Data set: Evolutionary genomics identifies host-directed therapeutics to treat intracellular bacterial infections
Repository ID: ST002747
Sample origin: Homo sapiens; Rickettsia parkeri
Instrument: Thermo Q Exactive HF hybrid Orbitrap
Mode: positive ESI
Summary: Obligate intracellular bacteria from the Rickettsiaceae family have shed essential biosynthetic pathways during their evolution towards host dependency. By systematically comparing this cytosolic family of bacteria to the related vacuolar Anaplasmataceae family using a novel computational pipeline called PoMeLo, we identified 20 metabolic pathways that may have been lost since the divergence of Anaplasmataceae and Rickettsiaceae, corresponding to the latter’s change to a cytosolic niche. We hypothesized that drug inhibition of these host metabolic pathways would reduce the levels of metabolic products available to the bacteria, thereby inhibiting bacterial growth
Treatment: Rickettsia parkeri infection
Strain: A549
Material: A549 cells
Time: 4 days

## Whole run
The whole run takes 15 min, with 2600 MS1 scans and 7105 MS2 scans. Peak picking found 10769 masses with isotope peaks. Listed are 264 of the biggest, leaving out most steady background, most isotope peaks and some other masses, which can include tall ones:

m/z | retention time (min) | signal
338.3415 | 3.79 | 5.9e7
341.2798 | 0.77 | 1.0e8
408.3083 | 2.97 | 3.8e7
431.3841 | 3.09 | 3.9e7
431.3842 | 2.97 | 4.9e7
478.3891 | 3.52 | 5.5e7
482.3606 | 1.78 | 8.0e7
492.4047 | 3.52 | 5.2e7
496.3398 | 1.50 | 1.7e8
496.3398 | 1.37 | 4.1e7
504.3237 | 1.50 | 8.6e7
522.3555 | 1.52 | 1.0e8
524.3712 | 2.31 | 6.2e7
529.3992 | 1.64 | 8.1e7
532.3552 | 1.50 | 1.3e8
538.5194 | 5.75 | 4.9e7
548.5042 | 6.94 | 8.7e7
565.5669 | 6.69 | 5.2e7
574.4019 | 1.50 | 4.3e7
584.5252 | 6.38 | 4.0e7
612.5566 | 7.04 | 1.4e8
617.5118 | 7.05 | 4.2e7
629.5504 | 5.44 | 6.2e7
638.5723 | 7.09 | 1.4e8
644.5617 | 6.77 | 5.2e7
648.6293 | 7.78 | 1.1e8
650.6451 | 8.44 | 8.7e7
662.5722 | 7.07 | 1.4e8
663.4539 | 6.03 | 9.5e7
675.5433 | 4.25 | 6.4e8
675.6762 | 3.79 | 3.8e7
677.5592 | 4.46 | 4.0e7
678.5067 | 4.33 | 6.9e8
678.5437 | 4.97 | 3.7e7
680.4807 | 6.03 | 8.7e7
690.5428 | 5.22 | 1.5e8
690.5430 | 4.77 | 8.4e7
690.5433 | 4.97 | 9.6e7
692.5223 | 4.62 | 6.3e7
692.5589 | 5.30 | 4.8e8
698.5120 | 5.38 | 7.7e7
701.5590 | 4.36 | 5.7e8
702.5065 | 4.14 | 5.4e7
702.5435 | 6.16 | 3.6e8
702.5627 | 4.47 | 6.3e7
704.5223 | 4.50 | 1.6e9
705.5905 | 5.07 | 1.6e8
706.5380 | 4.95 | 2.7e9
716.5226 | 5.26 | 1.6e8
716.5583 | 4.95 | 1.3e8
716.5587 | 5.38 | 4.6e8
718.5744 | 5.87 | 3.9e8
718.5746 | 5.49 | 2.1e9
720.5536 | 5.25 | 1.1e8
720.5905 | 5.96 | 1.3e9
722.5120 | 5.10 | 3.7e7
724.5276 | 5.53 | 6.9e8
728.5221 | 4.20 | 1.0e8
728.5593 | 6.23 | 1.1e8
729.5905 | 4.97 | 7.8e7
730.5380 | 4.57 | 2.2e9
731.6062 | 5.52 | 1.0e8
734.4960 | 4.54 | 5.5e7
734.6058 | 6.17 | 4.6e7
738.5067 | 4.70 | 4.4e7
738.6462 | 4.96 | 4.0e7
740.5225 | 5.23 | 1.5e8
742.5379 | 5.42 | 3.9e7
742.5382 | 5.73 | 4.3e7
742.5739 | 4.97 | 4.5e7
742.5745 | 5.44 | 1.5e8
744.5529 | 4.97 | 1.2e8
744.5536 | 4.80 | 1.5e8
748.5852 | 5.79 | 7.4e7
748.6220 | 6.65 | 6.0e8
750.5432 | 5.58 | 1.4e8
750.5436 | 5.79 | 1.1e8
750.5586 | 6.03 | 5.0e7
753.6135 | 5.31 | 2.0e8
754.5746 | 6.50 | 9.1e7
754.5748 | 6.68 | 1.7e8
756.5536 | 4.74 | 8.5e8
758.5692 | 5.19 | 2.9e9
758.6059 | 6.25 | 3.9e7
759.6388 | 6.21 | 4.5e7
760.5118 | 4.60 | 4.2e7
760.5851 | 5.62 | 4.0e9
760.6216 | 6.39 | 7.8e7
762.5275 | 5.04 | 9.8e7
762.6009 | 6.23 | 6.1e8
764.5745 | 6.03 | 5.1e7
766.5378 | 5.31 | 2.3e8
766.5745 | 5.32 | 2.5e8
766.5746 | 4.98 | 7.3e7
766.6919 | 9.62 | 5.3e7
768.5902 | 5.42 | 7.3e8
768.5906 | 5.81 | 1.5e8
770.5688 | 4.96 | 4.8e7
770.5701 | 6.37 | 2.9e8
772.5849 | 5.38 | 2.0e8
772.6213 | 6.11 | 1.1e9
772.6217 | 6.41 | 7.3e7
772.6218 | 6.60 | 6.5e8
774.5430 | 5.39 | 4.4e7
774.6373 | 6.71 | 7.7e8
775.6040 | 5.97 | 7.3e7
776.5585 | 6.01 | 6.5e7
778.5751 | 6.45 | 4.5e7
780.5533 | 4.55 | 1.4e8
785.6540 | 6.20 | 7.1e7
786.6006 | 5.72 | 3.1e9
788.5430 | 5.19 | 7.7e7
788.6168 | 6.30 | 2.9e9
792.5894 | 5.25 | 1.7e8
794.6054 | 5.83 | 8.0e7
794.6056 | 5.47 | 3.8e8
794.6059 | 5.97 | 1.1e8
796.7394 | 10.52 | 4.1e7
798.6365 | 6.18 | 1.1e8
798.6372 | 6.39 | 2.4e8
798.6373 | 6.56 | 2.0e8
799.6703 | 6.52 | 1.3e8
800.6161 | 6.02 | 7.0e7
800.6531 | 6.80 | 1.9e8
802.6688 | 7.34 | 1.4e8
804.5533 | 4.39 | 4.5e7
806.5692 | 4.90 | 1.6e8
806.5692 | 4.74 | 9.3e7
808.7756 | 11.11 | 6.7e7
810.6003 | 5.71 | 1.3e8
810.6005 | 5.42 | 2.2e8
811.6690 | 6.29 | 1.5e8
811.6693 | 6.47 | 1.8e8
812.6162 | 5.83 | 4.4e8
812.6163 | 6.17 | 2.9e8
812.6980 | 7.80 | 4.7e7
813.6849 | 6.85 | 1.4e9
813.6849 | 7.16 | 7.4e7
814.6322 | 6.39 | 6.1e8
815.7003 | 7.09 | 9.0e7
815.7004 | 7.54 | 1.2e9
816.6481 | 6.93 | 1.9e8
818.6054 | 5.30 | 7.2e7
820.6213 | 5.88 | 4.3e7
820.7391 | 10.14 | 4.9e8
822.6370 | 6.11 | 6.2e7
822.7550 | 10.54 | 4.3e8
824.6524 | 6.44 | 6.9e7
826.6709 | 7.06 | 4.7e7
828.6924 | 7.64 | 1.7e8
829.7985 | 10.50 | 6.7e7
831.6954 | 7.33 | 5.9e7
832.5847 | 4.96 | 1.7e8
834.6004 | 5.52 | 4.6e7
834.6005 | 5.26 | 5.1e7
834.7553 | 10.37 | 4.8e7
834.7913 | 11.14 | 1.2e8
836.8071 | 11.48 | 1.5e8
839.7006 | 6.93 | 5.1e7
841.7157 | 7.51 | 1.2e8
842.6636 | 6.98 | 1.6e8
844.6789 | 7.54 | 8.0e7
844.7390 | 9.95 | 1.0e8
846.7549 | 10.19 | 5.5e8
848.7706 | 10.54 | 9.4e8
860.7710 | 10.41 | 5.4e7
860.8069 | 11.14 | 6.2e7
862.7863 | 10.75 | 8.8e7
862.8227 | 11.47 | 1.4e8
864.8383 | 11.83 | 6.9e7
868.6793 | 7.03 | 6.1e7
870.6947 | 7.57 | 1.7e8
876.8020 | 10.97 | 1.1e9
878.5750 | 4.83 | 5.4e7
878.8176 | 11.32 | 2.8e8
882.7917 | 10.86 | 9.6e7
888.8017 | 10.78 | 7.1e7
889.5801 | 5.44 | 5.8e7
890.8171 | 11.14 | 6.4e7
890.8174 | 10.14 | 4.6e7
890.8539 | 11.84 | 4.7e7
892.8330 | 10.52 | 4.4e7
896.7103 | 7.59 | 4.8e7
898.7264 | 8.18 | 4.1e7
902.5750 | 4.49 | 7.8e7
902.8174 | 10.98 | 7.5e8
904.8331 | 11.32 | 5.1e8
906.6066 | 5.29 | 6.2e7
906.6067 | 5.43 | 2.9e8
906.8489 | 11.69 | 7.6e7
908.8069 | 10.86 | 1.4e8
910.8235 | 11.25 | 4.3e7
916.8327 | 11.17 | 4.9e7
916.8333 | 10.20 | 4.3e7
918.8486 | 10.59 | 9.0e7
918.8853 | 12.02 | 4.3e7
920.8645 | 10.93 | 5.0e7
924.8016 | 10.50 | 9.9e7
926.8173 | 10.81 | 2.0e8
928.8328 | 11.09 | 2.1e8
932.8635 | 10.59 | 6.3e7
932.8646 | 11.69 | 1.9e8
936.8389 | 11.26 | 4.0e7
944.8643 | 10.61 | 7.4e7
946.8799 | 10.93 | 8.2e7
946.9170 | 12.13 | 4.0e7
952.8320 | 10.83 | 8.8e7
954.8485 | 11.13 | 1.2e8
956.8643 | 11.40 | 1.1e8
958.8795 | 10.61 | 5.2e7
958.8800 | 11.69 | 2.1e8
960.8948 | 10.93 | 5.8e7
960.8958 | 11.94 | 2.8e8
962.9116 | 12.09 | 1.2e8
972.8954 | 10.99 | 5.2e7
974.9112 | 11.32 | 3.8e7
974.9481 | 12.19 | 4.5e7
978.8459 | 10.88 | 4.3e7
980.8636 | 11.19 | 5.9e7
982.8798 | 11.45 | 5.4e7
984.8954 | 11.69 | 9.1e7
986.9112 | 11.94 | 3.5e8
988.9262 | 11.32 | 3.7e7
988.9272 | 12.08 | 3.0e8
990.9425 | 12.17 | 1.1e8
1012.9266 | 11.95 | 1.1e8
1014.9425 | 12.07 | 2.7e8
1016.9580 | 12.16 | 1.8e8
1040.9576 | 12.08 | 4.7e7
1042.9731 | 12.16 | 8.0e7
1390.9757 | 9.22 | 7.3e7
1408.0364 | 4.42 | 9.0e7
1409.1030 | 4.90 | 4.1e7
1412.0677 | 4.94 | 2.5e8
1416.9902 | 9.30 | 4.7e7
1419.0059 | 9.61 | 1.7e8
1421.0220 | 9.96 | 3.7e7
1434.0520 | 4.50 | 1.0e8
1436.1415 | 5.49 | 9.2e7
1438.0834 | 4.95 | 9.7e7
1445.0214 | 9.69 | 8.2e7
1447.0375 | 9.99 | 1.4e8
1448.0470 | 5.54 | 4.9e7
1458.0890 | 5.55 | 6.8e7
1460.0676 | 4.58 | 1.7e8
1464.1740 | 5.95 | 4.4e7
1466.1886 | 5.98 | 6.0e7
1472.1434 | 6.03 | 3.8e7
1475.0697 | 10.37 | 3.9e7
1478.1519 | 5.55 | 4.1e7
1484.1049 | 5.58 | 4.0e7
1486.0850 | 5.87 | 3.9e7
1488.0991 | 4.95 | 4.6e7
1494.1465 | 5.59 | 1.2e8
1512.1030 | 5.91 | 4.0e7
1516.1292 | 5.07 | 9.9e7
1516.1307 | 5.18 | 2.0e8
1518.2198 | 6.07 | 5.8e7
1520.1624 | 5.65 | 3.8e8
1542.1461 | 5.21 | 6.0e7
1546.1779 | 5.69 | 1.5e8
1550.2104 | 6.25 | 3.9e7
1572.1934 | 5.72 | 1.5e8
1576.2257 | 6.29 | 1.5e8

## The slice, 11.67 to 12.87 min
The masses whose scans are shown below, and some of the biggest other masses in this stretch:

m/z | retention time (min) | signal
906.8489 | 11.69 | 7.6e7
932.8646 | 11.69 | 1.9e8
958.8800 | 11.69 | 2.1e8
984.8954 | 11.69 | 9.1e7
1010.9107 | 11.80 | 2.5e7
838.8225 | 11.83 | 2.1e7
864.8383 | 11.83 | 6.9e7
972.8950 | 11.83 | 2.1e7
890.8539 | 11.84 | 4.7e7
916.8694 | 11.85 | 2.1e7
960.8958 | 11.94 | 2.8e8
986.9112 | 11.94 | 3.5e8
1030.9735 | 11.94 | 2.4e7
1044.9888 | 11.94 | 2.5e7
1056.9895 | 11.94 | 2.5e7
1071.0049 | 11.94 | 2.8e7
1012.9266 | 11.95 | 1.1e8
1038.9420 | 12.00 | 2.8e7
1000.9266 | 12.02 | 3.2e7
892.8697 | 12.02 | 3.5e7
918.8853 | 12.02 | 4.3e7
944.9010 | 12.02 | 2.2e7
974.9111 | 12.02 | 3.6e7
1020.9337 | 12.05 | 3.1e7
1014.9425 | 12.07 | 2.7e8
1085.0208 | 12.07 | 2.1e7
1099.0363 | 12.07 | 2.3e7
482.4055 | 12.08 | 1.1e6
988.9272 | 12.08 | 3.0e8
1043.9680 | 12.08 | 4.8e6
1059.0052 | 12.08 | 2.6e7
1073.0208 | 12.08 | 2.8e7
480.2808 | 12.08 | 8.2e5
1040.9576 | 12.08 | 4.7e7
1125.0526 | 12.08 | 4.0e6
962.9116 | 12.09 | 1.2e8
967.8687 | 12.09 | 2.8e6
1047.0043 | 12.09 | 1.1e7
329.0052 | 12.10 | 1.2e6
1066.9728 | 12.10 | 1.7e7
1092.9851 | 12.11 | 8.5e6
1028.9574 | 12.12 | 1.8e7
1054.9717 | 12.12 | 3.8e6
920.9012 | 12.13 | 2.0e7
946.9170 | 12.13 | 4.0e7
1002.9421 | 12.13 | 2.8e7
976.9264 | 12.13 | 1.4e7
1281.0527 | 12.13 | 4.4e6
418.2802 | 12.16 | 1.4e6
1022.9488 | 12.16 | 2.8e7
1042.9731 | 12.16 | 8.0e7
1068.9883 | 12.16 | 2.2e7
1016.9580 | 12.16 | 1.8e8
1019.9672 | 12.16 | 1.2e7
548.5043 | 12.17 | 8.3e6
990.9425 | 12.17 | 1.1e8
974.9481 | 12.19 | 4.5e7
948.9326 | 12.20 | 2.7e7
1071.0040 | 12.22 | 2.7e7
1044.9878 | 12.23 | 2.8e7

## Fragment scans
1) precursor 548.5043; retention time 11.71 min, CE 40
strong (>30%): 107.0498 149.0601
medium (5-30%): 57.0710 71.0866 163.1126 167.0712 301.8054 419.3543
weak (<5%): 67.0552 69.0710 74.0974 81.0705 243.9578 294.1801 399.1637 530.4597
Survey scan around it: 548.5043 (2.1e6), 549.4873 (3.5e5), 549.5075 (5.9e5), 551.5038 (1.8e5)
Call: [M+NH4]+ of C35H62O3; probably Irganox 1076, CCCCCCCCCCCCCCCCCCOC(=O)CCc1cc(C(C)(C)C)c(O)c(C(C)(C)C)c1 or a near isomer. (p = 0.78). Likely class: Fatty Acyls.
Peak assignments: 419.3543: C27H47O3+ | 167.0712: C9H11O3+ | 163.1126: C11H15O+ | 149.0601: C9H9O2+ | 107.0498: C7H7O+ | 71.0866: C5H11+ | 67.0552: C5H7+ | 57.0710: C4H9+

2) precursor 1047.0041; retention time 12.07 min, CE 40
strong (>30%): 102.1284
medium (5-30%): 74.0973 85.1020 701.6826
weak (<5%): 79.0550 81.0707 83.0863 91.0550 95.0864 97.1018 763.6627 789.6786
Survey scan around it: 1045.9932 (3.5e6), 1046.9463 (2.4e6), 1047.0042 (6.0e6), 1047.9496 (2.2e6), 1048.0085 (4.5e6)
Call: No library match. Formula: undetermined. By mass alone: 102.1284 C6H16N+, 85.1020 C6H13+, 74.0973 C4H12N+.

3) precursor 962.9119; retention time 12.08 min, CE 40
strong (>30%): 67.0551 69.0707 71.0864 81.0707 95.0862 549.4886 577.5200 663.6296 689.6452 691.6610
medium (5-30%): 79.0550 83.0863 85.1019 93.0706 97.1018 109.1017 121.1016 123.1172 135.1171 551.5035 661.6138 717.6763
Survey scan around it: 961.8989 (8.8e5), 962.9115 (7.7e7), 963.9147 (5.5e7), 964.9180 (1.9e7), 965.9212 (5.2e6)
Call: Lipid: TG 58:1 (C61H116O6, [M+NH4]+). Only the total of carbons and double bonds is known.
Peak assignments: 135.1171: C10H15+ | 123.1172: C9H15+ | 121.1016: C9H13+ | 109.1017: C8H13+ | 97.1018: C7H13+ | 95.0862: C7H11+ | 93.0706: C7H9+ | 85.1019: C6H13+ | 83.0863: C6H11+ | 81.0707: C6H9+ | 79.0550: C6H7+ | 71.0864: C5H11+ | 69.0707: C5H9+ | 67.0551: C5H7+

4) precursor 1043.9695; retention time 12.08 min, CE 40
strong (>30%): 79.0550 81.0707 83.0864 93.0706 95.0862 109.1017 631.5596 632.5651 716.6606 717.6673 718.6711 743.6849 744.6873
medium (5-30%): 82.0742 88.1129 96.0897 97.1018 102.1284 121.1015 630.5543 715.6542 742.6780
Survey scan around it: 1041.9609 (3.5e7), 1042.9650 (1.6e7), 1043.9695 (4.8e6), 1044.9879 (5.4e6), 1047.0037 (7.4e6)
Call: Best ion formula, uncertain: C66H127N2O6+. Another ion of the same compound would help confirm this. (p = 0.85).
Peak assignments: 743.6849: C48H89NO4+• | 717.6673: C46H87NO4+• | 716.6606: C46H86NO4+ | 632.5651: C40H74NO4+ | 121.1015: C9H13+ | 109.1017: C8H13+ | 102.1284: C6H16N+ | 97.1018: C7H13+ | 95.0862: C7H11+ | 93.0706: C7H9+ | 88.1129: C5H14N+ | 83.0864: C6H11+ | 81.0707: C6H9+ | 79.0550: C6H7+

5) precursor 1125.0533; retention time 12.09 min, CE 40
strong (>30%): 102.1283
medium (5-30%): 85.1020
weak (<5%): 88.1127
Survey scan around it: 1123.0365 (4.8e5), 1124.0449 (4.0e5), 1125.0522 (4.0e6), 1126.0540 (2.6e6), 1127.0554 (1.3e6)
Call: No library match. Formula: undetermined. By mass alone: 102.1283 C6H16N+, 85.1020 C6H13+.

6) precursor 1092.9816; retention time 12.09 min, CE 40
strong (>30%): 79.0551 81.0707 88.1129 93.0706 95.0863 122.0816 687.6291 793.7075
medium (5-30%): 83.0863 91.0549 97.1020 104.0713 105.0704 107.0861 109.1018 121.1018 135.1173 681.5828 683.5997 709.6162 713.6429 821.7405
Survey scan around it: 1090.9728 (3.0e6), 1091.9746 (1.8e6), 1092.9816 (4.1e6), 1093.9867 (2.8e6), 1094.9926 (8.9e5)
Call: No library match. Formula: undetermined. By mass alone: 135.1173 C10H15+, 122.0816 C4H12NO3+, 121.1018 C9H13+, 109.1018 C8H13+, 107.0861 C8H11+, 105.0704 C8H9+, 104.0713 C4H10NO2+, 97.1020 C7H13+, 95.0863 C7H11+, 93.0706 C7H9+, 91.0549 C7H7+, 88.1129 C5H14N+, 83.0863 C6H11+, 81.0707 C6H9+, 79.0551 C6H7+.

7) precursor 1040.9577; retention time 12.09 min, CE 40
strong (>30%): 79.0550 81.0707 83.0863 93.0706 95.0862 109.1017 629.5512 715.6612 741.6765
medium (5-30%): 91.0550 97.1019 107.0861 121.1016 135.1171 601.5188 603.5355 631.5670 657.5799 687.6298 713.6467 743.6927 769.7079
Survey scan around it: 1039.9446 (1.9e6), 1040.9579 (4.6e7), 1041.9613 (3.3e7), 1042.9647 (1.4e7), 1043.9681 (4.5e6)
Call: The ion is C67H126NO6+. (p = 0.97).
Peak assignments: 713.6467: C47H85O4+ | 135.1171: C10H15+ | 121.1016: C9H13+ | 109.1017: C8H13+ | 107.0861: C8H11+ | 97.1019: C7H13+ | 95.0862: C7H11+ | 93.0706: C7H9+ | 91.0550: C7H7+ | 83.0863: C6H11+ | 81.0707: C6H9+ | 79.0550: C6H7+

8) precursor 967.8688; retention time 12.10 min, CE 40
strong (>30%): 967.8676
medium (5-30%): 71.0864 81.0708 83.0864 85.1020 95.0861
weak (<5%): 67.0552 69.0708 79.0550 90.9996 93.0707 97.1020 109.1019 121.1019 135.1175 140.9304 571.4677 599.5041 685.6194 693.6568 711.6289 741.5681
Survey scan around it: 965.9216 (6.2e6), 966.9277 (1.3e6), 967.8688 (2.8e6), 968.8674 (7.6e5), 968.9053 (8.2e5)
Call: Appears at about the same time as scan 3, and together they fit one molecule, C61H116O6, as [M+NH4]+ there and [M+Na]+ here. That would make the ion C61H116NaO6+.
Peak assignments: 967.8676: C61H116NaO6+ precursor | 711.6289: C45H84NaO4+ | 693.6568: C46H86NaO2+ | 685.6194: C45H81O4+ | 599.5041: C37H68NaO4+ | 135.1175: C10H15+ | 121.1019: C9H13+ | 109.1019: C8H13+ | 97.1020: C7H13+ | 95.0861: C7H11+ | 93.0707: C7H9+ | 85.1020: C6H13+ | 83.0864: C6H11+ | 81.0708: C6H9+ | 79.0550: C6H7+ | 71.0864: C5H11+ | 69.0708: C5H9+ | 67.0552: C5H7+

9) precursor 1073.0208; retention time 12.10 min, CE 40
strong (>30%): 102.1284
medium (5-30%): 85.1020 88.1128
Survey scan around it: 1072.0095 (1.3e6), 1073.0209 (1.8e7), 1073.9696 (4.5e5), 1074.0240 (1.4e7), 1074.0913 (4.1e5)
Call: Best ion formula, uncertain: C69H134NO6+. (p = 0.66).
Peak assignments: 85.1020: C6H13+

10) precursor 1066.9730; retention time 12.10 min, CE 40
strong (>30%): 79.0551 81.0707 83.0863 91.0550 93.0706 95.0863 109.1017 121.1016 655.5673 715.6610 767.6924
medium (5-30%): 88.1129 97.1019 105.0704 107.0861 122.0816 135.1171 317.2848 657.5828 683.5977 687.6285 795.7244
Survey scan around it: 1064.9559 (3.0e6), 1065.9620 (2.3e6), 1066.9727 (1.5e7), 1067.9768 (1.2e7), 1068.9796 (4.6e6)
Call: Best ion formula, uncertain: C69H128NO6+. This scan alone may not settle the call. (p = 0.83).
Peak assignments: 135.1171: C10H15+ | 121.1016: C9H13+ | 109.1017: C8H13+ | 107.0861: C8H11+ | 105.0704: C8H9+ | 97.1019: C7H13+ | 95.0863: C7H11+ | 93.0706: C7H9+ | 91.0550: C7H7+ | 83.0863: C6H11+ | 81.0707: C6H9+ | 79.0551: C6H7+

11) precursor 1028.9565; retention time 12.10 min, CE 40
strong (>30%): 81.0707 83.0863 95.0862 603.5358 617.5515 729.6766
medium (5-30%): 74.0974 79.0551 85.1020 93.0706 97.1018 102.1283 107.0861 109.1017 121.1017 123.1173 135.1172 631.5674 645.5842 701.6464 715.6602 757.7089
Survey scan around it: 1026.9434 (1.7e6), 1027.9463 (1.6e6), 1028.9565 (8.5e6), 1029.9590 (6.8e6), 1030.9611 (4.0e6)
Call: Best ion formula, uncertain: C66H126NO6+. (p = 0.86).
Peak assignments: 701.6464: C46H85O4+ | 645.5842: C42H77O4+ | 135.1172: C10H15+ | 123.1173: C9H15+ | 121.1017: C9H13+ | 109.1017: C8H13+ | 107.0861: C8H11+ | 97.1018: C7H13+ | 95.0862: C7H11+ | 93.0706: C7H9+ | 85.1020: C6H13+ | 83.0863: C6H11+ | 81.0707: C6H9+ | 79.0551: C6H7+

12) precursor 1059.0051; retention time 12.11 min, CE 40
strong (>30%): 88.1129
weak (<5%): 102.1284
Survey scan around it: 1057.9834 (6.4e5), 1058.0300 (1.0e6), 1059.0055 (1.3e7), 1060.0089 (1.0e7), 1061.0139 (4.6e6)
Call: Best ion formula, uncertain: C68H132NO6+. This scan alone may not settle the call. (p = 0.70)

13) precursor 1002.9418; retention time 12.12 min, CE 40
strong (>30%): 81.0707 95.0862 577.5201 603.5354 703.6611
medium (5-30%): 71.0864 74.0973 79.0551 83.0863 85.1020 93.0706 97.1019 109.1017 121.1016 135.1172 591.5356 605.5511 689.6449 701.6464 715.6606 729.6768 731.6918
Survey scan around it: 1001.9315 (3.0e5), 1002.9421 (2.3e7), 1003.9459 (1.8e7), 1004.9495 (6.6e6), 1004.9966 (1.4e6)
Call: The ion is C64H124NO6+.

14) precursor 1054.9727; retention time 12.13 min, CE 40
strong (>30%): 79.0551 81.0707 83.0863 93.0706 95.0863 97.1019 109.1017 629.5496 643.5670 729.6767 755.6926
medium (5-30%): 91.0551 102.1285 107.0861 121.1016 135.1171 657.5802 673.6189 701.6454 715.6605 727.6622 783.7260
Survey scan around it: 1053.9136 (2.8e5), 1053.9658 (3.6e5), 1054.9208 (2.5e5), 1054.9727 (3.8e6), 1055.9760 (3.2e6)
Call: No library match. Formula: undetermined. By mass alone: 121.1016 C9H13+, 109.1017 C8H13+, 107.0861 C8H11+, 102.1285 C6H16N+, 97.1019 C7H13+, 95.0863 C7H11+, 93.0706 C7H9+, 91.0551 C7H7+, 83.0863 C6H11+, 81.0707 C6H9+, 79.0551 C6H7+.

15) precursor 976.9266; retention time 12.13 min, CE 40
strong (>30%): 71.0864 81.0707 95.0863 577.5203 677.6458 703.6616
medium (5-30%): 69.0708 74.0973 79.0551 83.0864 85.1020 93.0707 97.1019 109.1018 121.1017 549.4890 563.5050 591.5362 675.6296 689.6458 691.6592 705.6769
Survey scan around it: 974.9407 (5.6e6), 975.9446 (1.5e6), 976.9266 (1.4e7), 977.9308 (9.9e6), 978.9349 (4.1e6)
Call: The ion is C62H122NO6+.

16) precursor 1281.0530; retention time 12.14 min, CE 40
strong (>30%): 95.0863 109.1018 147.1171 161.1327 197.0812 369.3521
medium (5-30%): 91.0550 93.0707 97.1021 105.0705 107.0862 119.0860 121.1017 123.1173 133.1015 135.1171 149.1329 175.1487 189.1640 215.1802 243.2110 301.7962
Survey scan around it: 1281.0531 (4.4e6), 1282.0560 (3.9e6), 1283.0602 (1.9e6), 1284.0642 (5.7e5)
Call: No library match. Formula: undetermined. By mass alone: 133.1015 C10H13+, 123.1173 C9H15+, 121.1017 C9H13+, 119.0860 C9H11+, 109.1018 C8H13+, 107.0862 C8H11+, 105.0705 C8H9+, 97.1021 C7H13+, 95.0863 C7H11+, 93.0707 C7H9+, 91.0550 C7H7+.

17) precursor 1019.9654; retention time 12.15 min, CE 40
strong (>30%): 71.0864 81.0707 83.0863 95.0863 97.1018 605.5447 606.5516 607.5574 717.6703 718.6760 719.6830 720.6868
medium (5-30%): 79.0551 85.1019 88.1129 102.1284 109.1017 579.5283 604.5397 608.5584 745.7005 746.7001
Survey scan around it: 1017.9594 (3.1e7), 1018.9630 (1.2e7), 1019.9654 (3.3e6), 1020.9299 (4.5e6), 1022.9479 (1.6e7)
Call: Best ion formula, uncertain: C64H127N2O6+. Another ion of the same compound would help confirm this. (p = 0.83).
Peak assignments: 745.7005: C48H91NO4+• | 718.6760: C46H88NO4+ | 109.1017: C8H13+ | 102.1284: C6H16N+ | 97.1018: C7H13+ | 95.0863: C7H11+ | 88.1129: C5H14N+ | 85.1019: C6H13+ | 83.0863: C6H11+ | 81.0707: C6H9+ | 79.0551: C6H7+ | 71.0864: C5H11+

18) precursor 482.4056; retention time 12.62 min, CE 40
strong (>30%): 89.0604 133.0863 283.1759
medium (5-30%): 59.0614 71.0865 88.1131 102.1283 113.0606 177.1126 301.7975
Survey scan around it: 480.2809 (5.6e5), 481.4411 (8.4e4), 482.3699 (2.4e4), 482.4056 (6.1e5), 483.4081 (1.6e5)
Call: Likely formula C25H52O7 ([M+NH4]+, ion C25H56NO7+). (p = 0.92).
Possible structures for C25H52O7 [M+NH4]+ (probability): CCCCCCCCCCCCCOCCOCCOCCOCCOCCOCCO, p=0.28 | CCCCCCCCCCCC(C)OCCOCCOCCOCCOCCOCCO (in silico), p=0.06 | not listed, p=0.66
Peak assignments: 113.0606: C6H9O2+ | 71.0865: C5H11+

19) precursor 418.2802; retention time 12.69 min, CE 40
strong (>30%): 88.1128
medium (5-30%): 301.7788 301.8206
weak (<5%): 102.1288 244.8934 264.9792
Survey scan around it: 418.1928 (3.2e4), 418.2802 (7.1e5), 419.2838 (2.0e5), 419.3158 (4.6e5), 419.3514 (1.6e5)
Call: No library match. Ranked ion formulas (unconfirmed): C21H40NO7+ 0.56. By mass alone: 88.1128 C5H14N+.

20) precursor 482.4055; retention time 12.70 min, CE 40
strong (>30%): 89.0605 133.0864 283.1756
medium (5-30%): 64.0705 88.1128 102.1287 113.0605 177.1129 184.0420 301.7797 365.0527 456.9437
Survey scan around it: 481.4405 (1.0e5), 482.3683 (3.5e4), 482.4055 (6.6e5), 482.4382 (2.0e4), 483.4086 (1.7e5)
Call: The ion is C25H56NO7+. (p = 0.98).
Peak assignments: 113.0605: C6H9O2+

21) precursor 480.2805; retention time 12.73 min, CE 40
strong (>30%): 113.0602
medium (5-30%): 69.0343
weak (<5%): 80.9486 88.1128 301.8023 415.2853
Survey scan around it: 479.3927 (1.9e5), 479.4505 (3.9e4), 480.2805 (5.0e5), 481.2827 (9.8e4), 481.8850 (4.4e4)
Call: Tentatively C=C(C)C(=O)OCCOCCOCCOCCOCCOCCOCCOC(=O)C(=C)C (C22H38O10, [M+NH4]+). (p = 0.55).
Possible structures for C22H38O10 [M+NH4]+ (probability): C=C(C)C(=O)OCCOCCOCCOCCOCCOCCOCCOC(=O)C(=C)C, p=0.55 | not listed, p=0.45
Peak assignments: 113.0602: C6H9O2+ | 69.0343: C4H5O+

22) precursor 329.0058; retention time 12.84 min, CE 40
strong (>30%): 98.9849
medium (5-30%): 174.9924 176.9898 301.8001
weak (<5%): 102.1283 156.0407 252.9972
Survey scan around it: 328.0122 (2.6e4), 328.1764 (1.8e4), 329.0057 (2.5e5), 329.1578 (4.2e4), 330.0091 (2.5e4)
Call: Best ion formula, uncertain: C9H19Cl3O4P+. The selected precursor is its M+2 isotope peak. (p = 0.76)

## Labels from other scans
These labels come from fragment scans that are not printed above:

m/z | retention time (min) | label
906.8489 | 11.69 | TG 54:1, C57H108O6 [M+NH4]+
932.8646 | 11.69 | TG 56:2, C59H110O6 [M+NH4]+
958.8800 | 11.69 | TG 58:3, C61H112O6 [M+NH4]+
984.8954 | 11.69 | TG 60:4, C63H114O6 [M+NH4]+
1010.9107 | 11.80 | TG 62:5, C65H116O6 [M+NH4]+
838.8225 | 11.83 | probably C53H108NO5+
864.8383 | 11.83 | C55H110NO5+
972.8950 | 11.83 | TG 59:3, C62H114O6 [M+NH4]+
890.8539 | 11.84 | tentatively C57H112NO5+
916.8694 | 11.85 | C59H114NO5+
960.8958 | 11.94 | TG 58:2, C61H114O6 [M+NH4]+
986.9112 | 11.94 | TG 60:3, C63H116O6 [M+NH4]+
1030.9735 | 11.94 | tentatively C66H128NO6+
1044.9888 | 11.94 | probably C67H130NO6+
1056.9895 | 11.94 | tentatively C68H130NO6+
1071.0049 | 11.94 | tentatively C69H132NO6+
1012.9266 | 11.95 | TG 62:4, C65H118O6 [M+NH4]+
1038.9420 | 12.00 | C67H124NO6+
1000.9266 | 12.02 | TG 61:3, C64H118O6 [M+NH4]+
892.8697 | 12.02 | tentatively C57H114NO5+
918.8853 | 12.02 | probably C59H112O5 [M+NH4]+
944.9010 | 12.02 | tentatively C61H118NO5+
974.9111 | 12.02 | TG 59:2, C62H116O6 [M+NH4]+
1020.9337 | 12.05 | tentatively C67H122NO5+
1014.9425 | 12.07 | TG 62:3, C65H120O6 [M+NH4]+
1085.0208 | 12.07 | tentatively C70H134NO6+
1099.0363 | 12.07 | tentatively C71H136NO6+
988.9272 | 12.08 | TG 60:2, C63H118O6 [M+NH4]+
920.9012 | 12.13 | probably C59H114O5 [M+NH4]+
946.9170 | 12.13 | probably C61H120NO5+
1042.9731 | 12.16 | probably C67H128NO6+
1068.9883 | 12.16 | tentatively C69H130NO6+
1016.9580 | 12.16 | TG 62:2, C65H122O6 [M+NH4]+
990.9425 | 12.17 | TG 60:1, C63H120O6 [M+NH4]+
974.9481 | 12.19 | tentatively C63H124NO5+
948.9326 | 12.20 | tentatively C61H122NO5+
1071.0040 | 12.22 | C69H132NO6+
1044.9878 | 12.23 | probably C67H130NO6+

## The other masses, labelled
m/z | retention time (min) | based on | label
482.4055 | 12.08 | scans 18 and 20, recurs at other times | probably C25H52O7 [M+NH4]+ (perhaps background, or a peak's tail)
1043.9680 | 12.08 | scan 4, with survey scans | probably an isotope peak of 1040.9576, and not the ion that its scan alone suggests
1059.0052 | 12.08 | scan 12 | tentatively C68H132NO6+
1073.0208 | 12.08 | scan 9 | tentatively C69H134NO6+
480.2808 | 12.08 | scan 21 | tentatively C=C(C)C(=O)OCCOCCOCCOCCOCCOCCOCCOC(=O)C(=C)C, C22H38O10 [M+NH4]+, usually a lab contaminant
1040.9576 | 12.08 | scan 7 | C67H126NO6+
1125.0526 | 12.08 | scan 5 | no label
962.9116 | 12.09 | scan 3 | TG 58:1, C61H116O6 [M+NH4]+
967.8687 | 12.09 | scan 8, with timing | probably [M+Na]+ of the molecule that gives 962.9116 (TG 58:1)
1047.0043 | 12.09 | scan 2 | no label
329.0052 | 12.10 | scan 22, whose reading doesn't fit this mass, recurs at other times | no label (perhaps background, or a peak's tail)
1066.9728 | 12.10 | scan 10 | tentatively C69H128NO6+
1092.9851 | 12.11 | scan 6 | no label
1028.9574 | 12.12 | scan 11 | tentatively C66H126NO6+
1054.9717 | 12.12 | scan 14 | no label
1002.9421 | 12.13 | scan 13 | probably C64H124NO6+
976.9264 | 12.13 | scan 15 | probably C62H122NO6+
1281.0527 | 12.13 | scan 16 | no label
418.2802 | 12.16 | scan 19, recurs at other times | no label (perhaps background, or a peak's tail)
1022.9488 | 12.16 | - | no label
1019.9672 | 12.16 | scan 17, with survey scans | probably an isotope peak of 1016.9580, and not the ion that its scan alone suggests
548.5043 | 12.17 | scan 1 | likely Irganox 1076 or an isomer, C35H62O3 [M+NH4]+, usually a lab contaminant

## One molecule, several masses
- At 12.09 min, 2 masses probably come from one molecule, TG 58:1 (C61H116O6): 962.9116 [M+NH4]+ and 967.8687 [M+Na]+.